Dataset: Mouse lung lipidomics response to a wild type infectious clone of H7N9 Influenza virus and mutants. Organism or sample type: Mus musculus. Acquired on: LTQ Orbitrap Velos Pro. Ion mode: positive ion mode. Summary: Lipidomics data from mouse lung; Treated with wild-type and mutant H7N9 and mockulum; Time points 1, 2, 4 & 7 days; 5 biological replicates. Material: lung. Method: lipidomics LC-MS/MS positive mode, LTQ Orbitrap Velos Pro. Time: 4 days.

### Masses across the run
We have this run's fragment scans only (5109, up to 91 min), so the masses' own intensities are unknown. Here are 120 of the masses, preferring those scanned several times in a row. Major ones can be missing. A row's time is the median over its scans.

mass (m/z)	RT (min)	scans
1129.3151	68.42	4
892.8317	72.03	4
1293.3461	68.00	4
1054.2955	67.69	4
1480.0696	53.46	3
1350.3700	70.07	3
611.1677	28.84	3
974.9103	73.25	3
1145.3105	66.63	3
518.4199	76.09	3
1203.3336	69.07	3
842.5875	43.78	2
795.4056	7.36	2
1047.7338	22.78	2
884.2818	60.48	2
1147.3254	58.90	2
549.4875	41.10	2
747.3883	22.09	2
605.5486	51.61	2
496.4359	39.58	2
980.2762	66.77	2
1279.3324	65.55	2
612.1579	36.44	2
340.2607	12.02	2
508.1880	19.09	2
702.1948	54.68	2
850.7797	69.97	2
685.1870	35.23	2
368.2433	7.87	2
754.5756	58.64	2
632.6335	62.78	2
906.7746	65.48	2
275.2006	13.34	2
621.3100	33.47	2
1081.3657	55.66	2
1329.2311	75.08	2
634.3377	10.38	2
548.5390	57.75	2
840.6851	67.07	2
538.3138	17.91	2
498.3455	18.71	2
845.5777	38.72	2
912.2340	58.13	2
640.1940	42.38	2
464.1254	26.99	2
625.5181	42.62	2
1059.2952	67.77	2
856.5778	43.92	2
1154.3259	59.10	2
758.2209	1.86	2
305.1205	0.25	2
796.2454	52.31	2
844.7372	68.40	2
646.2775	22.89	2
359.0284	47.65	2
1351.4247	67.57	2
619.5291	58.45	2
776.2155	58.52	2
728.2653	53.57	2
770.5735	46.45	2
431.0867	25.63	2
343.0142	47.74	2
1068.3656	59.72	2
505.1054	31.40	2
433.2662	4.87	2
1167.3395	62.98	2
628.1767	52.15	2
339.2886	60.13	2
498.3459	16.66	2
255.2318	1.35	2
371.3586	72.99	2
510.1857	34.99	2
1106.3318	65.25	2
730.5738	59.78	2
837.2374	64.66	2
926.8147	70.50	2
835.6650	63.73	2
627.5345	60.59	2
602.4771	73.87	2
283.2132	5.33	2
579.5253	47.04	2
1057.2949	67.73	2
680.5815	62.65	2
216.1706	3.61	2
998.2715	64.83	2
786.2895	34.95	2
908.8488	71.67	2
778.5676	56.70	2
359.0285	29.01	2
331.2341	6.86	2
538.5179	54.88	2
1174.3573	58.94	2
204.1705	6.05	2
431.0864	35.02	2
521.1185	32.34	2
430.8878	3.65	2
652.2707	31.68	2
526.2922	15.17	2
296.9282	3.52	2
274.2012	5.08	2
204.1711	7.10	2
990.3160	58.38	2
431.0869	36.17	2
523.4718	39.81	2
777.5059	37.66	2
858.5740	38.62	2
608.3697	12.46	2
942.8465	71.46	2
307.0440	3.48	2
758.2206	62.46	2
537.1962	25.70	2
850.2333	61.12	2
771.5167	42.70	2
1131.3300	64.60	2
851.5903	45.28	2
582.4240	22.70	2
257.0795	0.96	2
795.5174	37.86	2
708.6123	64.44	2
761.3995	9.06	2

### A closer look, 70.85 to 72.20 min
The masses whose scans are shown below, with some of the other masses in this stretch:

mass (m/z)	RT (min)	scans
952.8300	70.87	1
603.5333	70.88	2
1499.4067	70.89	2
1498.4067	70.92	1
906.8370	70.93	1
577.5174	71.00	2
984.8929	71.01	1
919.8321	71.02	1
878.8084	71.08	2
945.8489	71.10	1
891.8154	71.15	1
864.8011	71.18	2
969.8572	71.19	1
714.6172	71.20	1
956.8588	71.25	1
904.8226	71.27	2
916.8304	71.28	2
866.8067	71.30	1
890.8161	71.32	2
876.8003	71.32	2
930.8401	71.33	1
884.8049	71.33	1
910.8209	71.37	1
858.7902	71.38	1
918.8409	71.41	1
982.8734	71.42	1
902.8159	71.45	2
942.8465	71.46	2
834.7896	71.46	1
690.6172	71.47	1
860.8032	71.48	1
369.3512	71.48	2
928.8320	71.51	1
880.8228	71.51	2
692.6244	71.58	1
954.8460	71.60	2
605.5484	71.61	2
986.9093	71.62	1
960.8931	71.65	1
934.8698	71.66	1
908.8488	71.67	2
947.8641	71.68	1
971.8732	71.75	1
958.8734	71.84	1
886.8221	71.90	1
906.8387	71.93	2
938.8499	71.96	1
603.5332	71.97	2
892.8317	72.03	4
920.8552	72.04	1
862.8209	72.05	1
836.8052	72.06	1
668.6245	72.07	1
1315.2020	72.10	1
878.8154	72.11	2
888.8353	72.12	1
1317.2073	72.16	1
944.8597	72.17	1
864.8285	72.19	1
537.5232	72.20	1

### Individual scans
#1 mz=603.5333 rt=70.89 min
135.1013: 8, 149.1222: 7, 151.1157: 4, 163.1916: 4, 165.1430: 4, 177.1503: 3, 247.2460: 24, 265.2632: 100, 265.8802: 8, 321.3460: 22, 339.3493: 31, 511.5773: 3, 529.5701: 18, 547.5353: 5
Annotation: Ion formula probably C39H71O4+. Some main peaks are unassigned, so the spectrum may be mixed.

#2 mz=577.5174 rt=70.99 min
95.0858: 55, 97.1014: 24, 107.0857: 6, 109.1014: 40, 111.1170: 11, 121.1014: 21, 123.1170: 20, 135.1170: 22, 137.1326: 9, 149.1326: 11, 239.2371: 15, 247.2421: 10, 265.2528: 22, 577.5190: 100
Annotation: The ion is C37H69O4+. Class: Glycerolipids.
Peaks:
m/z 95.0858 C7H11+
m/z 97.1014 C7H13+
m/z 107.0857 C8H11+
m/z 109.1014 C8H13+
m/z 111.1170 C8H15+
m/z 121.1014 C9H13+
m/z 123.1170 C9H15+
m/z 135.1170 C10H15+
m/z 137.1326 C10H17+
m/z 149.1326 C11H17+
m/z 239.2371 C16H31O+
m/z 247.2421 C18H31+
m/z 265.2528 C18H33O+
m/z 577.5190 precursor

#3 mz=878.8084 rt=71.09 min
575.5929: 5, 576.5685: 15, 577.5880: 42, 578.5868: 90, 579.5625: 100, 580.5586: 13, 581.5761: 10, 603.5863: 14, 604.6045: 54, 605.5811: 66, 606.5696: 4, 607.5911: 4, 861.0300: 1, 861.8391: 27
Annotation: Ion formula probably C55H106NO6+. What was isolated is the M+2 isotope of that ion.

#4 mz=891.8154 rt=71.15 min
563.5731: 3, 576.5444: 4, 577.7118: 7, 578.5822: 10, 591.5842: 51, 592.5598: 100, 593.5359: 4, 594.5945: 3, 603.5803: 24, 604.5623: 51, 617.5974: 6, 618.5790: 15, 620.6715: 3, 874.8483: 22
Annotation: Ion formula probably C56H108NO6+. What was isolated is the M+1 isotope of that ion.

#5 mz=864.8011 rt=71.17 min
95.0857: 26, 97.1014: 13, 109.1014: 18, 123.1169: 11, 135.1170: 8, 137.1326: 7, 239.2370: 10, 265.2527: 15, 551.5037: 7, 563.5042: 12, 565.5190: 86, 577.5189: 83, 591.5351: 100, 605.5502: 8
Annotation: triacylglycerol; TG 51:1; C54H102O6; [M+NH4]+.
Peaks:
m/z 95.0857 C7H11+
m/z 97.1014 C7H13+
m/z 109.1014 C8H13+
m/z 123.1169 C9H15+
m/z 135.1170 C10H15+
m/z 137.1326 C10H17+
m/z 239.2370 C16H31O+
m/z 265.2527 C18H33O+
m/z 551.5037 C35H67O4+
m/z 563.5042 C36H67O4+
m/z 565.5190 C36H69O4+
m/z 577.5189 C37H69O4+
m/z 591.5351 C38H71O4+
m/z 605.5502 C39H73O4+

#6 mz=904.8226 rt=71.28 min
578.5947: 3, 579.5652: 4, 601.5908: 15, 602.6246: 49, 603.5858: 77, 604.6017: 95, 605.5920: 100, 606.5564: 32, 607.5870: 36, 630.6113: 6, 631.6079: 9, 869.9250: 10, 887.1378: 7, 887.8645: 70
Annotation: Ion formula probably C57H108NO6+. What was isolated is the M+2 isotope of that ion.

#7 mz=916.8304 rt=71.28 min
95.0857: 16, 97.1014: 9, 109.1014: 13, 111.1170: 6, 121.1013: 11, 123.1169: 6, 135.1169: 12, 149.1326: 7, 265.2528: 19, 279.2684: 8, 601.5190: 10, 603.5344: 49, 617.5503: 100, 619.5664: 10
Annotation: [M+NH4]+ of TG 55:3, C58H106O6 (rule-based lipid annotation).
Peaks:
m/z 95.0857 C7H11+
m/z 97.1014 C7H13+
m/z 109.1014 C8H13+
m/z 111.1170 C8H15+
m/z 121.1013 C9H13+
m/z 123.1169 C9H15+
m/z 135.1169 C10H15+
m/z 149.1326 C11H17+
m/z 265.2528 C18H33O+
m/z 279.2684 C19H35O+
m/z 601.5190 C39H69O4+
m/z 603.5344 C39H71O4+
m/z 617.5503 C40H73O4+
m/z 619.5664 C40H75O4+

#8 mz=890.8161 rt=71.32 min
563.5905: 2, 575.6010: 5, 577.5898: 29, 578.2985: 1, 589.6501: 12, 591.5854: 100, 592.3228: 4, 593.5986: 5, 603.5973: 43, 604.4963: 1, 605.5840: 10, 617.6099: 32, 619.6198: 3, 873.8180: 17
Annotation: Ion formula probably C56H108NO6+.
Peaks:
m/z 577.5898 C39H77O2+
m/z 873.8180 C56H107NO5+•

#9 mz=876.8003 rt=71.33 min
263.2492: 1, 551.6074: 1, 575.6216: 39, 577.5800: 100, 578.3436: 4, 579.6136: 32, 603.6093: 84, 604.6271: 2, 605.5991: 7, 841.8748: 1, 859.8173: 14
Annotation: The ion is C55H106NO6+. Class: Glycerolipids. A better scan would help confirm this.
Peaks:
m/z 603.6093 C41H79O2+

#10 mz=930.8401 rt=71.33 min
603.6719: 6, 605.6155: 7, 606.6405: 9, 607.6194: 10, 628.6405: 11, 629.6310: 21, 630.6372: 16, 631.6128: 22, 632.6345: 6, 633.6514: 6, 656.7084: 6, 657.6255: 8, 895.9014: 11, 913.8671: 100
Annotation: The ion is C59H110NO6+. What was isolated is the M+2 isotope of that ion.

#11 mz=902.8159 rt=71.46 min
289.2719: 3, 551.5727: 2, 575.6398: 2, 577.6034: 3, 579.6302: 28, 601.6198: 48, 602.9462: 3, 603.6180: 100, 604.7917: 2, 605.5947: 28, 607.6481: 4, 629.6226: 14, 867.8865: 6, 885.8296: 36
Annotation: Ion formula probably C57H108NO6+.

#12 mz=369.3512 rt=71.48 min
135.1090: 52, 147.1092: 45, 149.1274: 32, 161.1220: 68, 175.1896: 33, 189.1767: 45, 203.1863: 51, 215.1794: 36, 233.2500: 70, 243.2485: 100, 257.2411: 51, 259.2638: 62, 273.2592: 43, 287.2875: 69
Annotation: The ion is C27H45+. A better scan would help confirm this. Some main peaks are unassigned, so the spectrum may be mixed.

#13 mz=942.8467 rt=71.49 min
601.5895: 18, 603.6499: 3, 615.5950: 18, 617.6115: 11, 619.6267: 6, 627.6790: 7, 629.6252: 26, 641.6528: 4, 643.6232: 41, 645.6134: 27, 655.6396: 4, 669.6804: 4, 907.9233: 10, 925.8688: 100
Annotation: Ion formula probably C60H112NO6+.

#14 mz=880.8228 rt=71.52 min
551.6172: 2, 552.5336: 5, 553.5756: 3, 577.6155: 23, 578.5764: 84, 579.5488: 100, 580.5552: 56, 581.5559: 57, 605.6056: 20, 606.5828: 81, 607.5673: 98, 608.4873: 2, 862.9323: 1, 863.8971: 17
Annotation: The ion is C55H108NO6+. What was isolated is the M+2 isotope of that ion.

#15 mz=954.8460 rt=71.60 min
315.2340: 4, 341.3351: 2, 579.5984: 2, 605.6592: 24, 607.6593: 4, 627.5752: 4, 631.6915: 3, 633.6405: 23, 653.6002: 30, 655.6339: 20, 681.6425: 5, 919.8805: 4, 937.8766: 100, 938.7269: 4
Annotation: Ion formula probably C61H112NO6+. A better scan would help confirm this. Some main peaks are unassigned, so the spectrum may be mixed.

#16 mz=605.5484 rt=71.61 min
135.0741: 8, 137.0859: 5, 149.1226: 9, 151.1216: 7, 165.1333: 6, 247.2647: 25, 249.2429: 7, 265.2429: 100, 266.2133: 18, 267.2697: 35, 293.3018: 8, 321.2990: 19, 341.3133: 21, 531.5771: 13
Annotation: The ion is C39H73O4+. A better scan would help confirm this.

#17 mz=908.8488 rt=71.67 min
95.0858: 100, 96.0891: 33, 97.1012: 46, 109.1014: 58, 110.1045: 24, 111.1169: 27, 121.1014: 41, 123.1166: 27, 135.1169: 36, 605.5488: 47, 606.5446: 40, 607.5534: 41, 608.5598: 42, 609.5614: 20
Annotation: Fragments with one fitting formula: 135.1169 C10H15+, 123.1166 C9H15+, 121.1014 C9H13+, 111.1169 C8H15+, 109.1014 C8H13+, 97.1012 C7H13+, 95.0858 C7H11+.

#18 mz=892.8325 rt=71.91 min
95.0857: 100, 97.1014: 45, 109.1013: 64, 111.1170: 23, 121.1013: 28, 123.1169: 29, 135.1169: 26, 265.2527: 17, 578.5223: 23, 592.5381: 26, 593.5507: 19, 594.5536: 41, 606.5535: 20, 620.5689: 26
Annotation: Ion C56H110NO6+, likely [M+NH4]+ of C56H106O6; structure open. Class: Glycerolipids.
Peaks:
m/z 95.0857 C7H11+
m/z 97.1014 C7H13+
m/z 109.1013 C8H13+
m/z 111.1170 C8H15+
m/z 121.1013 C9H13+
m/z 123.1169 C9H15+
m/z 135.1169 C10H15+
m/z 265.2527 C18H33O+
m/z 593.5507 C38H73O4+

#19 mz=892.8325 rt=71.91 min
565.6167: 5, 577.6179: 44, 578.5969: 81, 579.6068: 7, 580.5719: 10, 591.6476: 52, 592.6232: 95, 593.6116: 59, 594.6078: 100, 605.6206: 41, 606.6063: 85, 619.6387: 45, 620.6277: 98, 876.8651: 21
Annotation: The ion is C56H110NO6+. A better scan would help confirm this.

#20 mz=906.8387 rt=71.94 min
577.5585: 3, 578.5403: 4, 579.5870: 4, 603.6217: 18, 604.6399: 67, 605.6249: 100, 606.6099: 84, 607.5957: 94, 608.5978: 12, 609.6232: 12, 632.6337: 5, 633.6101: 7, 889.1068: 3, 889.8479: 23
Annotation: Ion formula probably C57H110NO6+. What was isolated is the M+2 isotope of that ion.

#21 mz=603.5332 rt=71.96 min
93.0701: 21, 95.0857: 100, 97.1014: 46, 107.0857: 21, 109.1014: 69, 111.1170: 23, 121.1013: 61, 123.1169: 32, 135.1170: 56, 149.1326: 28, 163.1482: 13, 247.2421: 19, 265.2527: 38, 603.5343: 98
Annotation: The ion is C39H71O4+. Class: Glycerolipids.
Peaks:
m/z 93.0701 C7H9+
m/z 95.0857 C7H11+
m/z 97.1014 C7H13+
m/z 107.0857 C8H11+
m/z 109.1014 C8H13+
m/z 111.1170 C8H15+
m/z 121.1013 C9H13+
m/z 123.1169 C9H15+
m/z 135.1170 C10H15+
m/z 149.1326 C11H17+
m/z 163.1482 C12H19+
m/z 247.2421 C18H31+
m/z 265.2527 C18H33O+
m/z 603.5343 precursor

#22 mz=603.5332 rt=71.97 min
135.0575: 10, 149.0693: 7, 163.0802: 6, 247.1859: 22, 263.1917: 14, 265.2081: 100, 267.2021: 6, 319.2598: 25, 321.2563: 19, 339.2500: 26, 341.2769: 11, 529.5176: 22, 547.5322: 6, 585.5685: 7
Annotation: The ion is C39H71O4+. A better scan would help confirm this.

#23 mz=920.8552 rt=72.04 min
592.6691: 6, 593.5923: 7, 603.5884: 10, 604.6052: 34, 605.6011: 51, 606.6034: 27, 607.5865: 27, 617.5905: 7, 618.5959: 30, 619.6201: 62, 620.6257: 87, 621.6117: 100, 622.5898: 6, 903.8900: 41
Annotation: Ion formula probably C58H112NO6+. What was isolated is the M+2 isotope of that ion.

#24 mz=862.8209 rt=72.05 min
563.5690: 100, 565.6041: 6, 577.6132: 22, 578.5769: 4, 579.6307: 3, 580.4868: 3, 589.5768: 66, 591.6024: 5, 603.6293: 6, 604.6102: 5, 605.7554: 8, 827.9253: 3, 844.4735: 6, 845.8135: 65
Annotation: Ion formula probably C55H108NO5+. A better scan would help confirm this.

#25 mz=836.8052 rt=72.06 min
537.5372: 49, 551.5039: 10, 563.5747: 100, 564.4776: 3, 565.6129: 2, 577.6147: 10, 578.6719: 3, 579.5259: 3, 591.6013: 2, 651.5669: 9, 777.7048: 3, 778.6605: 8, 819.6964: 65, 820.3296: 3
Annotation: The ion is C53H106NO5+. A better scan would help confirm this.

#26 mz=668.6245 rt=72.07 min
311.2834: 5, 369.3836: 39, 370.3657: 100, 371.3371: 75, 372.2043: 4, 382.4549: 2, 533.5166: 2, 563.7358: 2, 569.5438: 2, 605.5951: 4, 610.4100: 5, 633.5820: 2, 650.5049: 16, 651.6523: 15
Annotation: Ion formula probably C45H80NO2+. What was isolated is the M+2 isotope of that ion.

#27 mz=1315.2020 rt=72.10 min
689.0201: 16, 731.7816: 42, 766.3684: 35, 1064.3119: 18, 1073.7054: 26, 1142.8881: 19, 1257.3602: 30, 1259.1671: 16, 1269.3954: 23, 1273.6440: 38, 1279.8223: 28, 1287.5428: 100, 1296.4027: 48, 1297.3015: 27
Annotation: Ion formula probably C90H156NO4+. Another ion of the same compound would help confirm this. Some main peaks are unassigned, so the spectrum may be mixed.

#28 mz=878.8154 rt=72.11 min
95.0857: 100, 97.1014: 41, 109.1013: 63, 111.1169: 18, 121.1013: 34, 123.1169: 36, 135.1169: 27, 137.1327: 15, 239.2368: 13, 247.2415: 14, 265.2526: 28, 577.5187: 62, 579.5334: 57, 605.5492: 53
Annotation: triacylglycerol; TG 52:1; C55H104O6; [M+NH4]+. Sum composition; the individual chains are not resolved.
Peaks:
m/z 95.0857 C7H11+
m/z 97.1014 C7H13+
m/z 109.1013 C8H13+
m/z 111.1169 C8H15+
m/z 121.1013 C9H13+
m/z 123.1169 C9H15+
m/z 135.1169 C10H15+
m/z 137.1327 C10H17+
m/z 239.2368 C16H31O+
m/z 247.2415 C18H31+
m/z 265.2526 C18H33O+
m/z 577.5187 C37H69O4+
m/z 579.5334 C37H71O4+
m/z 605.5492 C39H73O4+

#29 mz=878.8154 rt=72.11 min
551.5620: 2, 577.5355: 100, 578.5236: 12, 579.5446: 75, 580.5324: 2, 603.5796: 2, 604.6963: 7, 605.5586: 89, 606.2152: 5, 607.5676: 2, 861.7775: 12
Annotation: Ion formula probably C55H108NO6+.

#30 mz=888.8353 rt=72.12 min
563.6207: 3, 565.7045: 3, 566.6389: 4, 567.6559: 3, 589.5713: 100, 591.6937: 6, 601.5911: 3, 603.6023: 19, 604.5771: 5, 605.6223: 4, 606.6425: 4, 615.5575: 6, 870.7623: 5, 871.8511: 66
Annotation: Ion formula probably C57H110NO5+. A better scan would help confirm this.

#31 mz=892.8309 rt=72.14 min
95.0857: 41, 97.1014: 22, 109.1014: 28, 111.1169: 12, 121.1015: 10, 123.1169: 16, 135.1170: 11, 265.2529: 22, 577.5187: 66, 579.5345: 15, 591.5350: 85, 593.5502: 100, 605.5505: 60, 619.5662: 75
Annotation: triacylglycerol; TG 53:1; C56H106O6; [M+NH4]+.
Peaks:
m/z 95.0857 C7H11+
m/z 97.1014 C7H13+
m/z 109.1014 C8H13+
m/z 111.1169 C8H15+
m/z 121.1015 C9H13+
m/z 123.1169 C9H15+
m/z 135.1170 C10H15+
m/z 265.2529 C18H33O+
m/z 577.5187 C37H69O4+
m/z 579.5345 C37H71O4+
m/z 591.5350 C38H71O4+
m/z 593.5502 C38H73O4+
m/z 605.5505 C39H73O4+
m/z 619.5662 C40H75O4+

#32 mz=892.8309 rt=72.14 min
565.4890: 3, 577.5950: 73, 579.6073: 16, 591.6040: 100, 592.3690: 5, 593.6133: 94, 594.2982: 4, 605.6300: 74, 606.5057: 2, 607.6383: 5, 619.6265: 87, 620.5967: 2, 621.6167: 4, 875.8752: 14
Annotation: Ion formula probably C56H110NO6+. A better scan would help confirm this.

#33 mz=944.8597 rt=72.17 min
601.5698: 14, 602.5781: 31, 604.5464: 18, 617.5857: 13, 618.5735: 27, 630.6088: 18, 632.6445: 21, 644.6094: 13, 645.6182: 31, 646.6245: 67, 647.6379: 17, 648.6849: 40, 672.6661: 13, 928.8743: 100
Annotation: Ion formula probably C60H114NO6+. A better scan would help confirm this.

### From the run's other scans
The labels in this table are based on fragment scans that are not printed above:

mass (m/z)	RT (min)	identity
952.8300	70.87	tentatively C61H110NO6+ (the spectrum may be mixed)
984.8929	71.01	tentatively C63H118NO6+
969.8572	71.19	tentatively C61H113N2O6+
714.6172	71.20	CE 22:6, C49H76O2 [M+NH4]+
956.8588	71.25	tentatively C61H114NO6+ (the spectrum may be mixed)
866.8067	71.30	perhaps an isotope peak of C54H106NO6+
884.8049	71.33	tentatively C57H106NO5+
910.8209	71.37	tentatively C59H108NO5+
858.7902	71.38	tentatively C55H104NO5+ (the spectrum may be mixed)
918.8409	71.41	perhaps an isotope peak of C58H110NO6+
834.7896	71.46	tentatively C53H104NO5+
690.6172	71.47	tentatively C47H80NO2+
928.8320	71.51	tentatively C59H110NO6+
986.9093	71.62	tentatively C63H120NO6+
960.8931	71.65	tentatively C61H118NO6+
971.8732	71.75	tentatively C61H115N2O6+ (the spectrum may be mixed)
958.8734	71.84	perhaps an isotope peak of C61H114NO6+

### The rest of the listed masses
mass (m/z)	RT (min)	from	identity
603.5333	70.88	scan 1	tentatively C39H71O4+ (the spectrum may be mixed)
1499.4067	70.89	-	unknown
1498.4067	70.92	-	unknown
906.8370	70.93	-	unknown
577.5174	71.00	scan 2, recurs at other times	C37H69O4+ (perhaps background, or a peak's tail)
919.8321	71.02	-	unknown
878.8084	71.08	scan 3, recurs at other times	perhaps an isotope peak of C55H106NO6+ (perhaps background, or a peak's tail)
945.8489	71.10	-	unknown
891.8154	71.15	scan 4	perhaps an isotope peak of C56H108NO6+
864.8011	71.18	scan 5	TG 51:1, C54H102O6 [M+NH4]+
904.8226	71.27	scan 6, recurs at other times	perhaps an isotope peak of C57H108NO6+ (perhaps background, or a peak's tail)
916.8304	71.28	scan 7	TG 55:3, C58H106O6 [M+NH4]+
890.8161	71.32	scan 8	tentatively C56H108NO6+
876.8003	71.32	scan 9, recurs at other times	probably C55H106NO6+ (perhaps background, or a peak's tail)
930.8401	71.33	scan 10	perhaps an isotope peak of C59H110NO6+
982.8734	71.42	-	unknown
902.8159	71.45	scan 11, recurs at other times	tentatively C57H108NO6+ (perhaps background, or a peak's tail)
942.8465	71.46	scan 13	tentatively C60H112NO6+
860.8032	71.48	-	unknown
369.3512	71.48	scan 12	probably C27H45+ (the spectrum may be mixed)
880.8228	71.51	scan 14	perhaps an isotope peak of C55H108NO6+
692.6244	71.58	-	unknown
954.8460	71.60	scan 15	tentatively C61H112NO6+ (the spectrum may be mixed)
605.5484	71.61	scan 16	probably C39H73O4+
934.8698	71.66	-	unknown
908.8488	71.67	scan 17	unknown
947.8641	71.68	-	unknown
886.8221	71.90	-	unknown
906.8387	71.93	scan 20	perhaps an isotope peak of C57H110NO6+
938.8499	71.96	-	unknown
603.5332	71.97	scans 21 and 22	C39H71O4+
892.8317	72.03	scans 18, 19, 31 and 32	TG 53:1, C56H106O6 [M+NH4]+
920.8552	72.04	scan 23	perhaps an isotope peak of C58H112NO6+
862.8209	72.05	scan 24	tentatively C55H108NO5+
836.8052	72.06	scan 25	probably C53H106NO5+
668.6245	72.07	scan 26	perhaps an isotope peak of C45H80NO2+
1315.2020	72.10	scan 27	tentatively C90H156NO4+ (the spectrum may be mixed)
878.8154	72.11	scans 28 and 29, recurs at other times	TG 52:1, C55H104O6 [M+NH4]+ (perhaps background, or a peak's tail)
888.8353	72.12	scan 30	tentatively C57H110NO5+
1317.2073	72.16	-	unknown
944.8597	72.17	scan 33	tentatively C60H114NO6+
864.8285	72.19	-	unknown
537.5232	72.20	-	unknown